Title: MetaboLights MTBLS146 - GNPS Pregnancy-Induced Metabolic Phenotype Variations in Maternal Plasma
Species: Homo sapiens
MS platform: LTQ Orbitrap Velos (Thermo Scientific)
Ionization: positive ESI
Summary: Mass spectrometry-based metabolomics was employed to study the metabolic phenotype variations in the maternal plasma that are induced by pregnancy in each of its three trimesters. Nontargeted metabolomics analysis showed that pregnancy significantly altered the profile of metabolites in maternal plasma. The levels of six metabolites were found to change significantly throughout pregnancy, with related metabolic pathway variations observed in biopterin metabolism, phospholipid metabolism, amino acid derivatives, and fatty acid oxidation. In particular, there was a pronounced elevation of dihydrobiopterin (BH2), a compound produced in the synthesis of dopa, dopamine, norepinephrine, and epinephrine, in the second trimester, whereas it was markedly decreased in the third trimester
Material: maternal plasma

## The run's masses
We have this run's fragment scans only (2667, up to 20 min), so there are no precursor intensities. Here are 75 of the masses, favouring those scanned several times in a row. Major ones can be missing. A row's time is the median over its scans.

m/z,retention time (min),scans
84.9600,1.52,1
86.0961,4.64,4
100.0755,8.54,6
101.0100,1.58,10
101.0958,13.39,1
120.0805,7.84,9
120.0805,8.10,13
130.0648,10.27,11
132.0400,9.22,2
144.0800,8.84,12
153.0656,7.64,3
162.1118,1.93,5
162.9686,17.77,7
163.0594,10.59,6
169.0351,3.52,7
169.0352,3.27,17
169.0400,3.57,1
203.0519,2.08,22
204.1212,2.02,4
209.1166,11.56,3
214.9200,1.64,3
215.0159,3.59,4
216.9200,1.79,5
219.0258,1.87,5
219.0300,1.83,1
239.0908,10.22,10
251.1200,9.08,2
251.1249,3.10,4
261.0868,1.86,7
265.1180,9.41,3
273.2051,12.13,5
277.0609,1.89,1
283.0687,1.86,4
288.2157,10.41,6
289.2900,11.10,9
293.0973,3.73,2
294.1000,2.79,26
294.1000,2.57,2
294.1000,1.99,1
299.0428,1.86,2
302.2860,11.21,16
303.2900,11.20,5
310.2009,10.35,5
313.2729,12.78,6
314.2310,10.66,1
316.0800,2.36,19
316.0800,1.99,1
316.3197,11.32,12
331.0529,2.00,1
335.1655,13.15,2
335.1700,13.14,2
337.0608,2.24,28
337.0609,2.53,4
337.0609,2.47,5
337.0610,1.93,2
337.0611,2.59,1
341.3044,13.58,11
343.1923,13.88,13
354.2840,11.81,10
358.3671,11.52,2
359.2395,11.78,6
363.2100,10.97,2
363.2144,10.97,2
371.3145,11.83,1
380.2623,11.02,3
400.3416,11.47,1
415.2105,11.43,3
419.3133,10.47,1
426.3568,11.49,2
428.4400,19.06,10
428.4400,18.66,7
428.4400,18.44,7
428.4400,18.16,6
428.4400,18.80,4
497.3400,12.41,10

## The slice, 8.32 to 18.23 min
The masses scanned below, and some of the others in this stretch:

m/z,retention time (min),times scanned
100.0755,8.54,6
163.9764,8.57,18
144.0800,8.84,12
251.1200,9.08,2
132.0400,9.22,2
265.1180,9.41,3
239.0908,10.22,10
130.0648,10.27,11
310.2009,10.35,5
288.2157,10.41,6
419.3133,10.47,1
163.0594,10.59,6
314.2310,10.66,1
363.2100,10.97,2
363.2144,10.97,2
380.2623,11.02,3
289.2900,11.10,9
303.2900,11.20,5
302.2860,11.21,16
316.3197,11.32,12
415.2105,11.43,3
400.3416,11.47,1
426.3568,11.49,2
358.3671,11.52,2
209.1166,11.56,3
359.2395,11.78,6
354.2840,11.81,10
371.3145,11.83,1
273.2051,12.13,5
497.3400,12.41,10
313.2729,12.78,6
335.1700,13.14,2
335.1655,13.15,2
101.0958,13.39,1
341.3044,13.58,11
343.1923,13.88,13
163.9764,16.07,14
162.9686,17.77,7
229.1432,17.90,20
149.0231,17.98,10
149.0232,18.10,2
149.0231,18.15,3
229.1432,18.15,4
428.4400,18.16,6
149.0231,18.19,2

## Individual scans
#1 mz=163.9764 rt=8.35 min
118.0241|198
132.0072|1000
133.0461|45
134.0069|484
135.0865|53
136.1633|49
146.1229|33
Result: Likely iron adduct ion: FeC3H8O4+. A better scan would help confirm this.

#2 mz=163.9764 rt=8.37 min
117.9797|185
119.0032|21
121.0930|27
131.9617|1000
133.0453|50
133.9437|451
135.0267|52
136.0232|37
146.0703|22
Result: Likely iron adduct ion: FeC3H8O4+.

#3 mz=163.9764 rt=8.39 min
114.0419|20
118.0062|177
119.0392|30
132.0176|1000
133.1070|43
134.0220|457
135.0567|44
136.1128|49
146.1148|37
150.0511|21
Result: Likely iron adduct ion: FeC3H8O4+. A better scan would help confirm this.

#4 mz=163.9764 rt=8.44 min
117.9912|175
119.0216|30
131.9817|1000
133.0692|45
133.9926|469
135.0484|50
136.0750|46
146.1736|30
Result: Likely iron adduct ion: FeC3H8O4+. A better scan would help confirm this.

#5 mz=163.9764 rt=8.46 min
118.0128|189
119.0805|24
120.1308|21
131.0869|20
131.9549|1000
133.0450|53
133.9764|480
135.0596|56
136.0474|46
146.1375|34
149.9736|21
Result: Likely iron adduct ion: FeC3H8O4+. A better scan would help confirm this.

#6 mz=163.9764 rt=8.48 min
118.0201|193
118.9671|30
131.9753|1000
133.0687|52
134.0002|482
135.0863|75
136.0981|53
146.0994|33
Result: Likely iron adduct ion: FeC3H8O4+. A better scan would help confirm this.

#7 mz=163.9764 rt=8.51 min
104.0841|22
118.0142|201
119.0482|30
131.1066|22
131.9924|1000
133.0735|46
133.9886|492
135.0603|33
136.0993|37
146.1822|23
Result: Likely inorganic or metal-containing ion. A better scan would help confirm this.

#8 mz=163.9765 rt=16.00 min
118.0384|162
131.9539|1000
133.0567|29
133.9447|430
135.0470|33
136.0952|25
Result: Likely inorganic or metal-containing ion.

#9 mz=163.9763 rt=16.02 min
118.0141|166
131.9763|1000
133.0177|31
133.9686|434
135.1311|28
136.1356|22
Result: Likely inorganic or metal-containing ion. A better scan would help confirm this.

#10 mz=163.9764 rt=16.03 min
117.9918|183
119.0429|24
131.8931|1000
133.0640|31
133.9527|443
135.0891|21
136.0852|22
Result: Likely inorganic or metal-containing ion.

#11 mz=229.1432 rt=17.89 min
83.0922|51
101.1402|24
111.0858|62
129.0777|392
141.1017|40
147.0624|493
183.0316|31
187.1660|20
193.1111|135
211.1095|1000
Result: Best ion formula, uncertain: C12H21O4+. A better scan would help confirm this. Some main peaks are unassigned, so the spectrum may be mixed.

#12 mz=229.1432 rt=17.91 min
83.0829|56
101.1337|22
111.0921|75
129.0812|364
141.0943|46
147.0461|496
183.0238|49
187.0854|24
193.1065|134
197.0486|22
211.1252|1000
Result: Best ion formula, uncertain: C12H21O4+. A better scan would help confirm this. Some main peaks are unassigned, so the spectrum may be mixed.

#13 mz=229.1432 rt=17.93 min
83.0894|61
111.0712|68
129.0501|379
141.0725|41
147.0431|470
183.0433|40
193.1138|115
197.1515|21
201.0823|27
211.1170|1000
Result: Best ion formula, uncertain: C12H21O4+. A better scan would help confirm this. Some main peaks are unassigned, so the spectrum may be mixed.

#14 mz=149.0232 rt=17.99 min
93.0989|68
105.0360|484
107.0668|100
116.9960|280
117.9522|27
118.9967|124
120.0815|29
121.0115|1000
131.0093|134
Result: Best ion formula, uncertain: C8H5O3+. A better scan would help confirm this. Some main peaks are unassigned, so the spectrum may be mixed.

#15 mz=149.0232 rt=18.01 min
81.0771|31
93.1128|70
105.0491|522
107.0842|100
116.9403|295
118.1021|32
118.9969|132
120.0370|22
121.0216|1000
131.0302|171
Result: Best ion formula, uncertain: C8H5O3+. A better scan would help confirm this. Some main peaks are unassigned, so the spectrum may be mixed.

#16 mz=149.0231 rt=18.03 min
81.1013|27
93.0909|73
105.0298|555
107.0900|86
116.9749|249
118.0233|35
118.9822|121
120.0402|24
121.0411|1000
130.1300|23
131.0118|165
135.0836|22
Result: Best ion formula, uncertain: C8H5O3+. A better scan would help confirm this. Some main peaks are unassigned, so the spectrum may be mixed.

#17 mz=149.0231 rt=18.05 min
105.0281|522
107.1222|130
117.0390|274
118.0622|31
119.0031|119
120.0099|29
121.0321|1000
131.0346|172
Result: Best ion formula, uncertain: C8H5O3+. A better scan would help confirm this. Some main peaks are unassigned, so the spectrum may be mixed.

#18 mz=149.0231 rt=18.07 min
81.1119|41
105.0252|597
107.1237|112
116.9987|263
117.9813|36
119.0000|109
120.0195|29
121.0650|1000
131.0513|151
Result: Best ion formula, uncertain: C8H5O3+. A better scan would help confirm this. Some main peaks are unassigned, so the spectrum may be mixed.

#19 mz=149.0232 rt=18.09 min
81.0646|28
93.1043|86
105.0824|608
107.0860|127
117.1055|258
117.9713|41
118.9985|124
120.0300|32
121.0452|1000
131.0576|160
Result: Best ion formula, uncertain: C8H5O3+. A better scan would help confirm this. Some main peaks are unassigned, so the spectrum may be mixed.

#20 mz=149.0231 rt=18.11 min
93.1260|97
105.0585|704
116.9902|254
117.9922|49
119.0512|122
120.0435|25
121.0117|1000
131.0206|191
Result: Best ion formula, uncertain: C8H5O3+. A better scan would help confirm this. Some main peaks are unassigned, so the spectrum may be mixed.

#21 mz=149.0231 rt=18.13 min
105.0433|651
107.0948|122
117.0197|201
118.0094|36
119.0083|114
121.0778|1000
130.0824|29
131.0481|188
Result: Best ion formula, uncertain: C8H5O3+. A better scan would help confirm this. Some main peaks are unassigned, so the spectrum may be mixed.

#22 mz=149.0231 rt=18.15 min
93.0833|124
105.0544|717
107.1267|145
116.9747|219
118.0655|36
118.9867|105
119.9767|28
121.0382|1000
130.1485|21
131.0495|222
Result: Best ion formula, uncertain: C8H5O3+. A better scan would help confirm this. Some main peaks are unassigned, so the spectrum may be mixed.

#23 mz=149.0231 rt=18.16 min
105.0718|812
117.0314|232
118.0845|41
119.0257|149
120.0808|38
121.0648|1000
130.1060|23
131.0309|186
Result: Best ion formula, uncertain: C8H5O3+. A better scan would help confirm this. Some main peaks are unassigned, so the spectrum may be mixed.

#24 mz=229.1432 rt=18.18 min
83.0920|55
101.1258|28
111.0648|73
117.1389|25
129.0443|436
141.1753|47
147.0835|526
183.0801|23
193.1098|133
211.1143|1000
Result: Best ion formula, uncertain: C12H21O4+. A better scan would help confirm this. Some main peaks are unassigned, so the spectrum may be mixed.

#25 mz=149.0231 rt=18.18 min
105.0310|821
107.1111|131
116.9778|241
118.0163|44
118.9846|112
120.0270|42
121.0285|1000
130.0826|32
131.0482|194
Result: Best ion formula, uncertain: C8H5O3+.

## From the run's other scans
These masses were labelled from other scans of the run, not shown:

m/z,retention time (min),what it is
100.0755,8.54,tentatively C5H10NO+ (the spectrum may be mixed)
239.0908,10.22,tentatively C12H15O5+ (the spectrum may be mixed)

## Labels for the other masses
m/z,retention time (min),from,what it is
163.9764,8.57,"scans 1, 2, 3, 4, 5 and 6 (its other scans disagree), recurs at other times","probably an iron adduct ion (perhaps background, or a peak's tail)"
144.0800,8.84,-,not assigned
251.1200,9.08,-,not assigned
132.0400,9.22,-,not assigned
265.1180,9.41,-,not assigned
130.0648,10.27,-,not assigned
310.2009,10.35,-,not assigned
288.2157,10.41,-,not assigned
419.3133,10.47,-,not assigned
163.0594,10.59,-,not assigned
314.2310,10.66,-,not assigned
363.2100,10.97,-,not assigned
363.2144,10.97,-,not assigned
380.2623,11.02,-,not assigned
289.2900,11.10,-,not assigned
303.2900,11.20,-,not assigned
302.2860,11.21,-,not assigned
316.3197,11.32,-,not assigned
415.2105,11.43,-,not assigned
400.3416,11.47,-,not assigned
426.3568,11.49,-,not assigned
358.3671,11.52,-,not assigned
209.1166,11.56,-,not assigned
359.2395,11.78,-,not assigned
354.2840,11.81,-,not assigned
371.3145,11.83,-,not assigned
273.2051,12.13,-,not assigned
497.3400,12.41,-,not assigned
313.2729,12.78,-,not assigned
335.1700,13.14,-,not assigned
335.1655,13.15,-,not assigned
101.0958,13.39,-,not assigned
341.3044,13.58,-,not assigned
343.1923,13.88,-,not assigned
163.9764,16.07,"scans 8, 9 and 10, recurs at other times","probably an inorganic or metal-containing ion (perhaps background, or a peak's tail)"
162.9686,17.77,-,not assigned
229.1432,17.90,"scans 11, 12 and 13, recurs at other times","tentatively C12H21O4+ (the spectrum may be mixed) (perhaps background, or a peak's tail)"
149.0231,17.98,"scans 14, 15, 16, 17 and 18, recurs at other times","tentatively C8H5O3+ (the spectrum may be mixed) (perhaps background, or a peak's tail)"
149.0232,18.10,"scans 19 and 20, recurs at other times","tentatively C8H5O3+ (the spectrum may be mixed) (perhaps background, or a peak's tail)"
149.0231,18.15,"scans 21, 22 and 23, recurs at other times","tentatively C8H5O3+ (the spectrum may be mixed) (perhaps background, or a peak's tail)"
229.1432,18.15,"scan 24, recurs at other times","tentatively C12H21O4+ (the spectrum may be mixed) (perhaps background, or a peak's tail)"
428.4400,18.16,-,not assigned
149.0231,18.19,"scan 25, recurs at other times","tentatively C8H5O3+ (perhaps background, or a peak's tail)"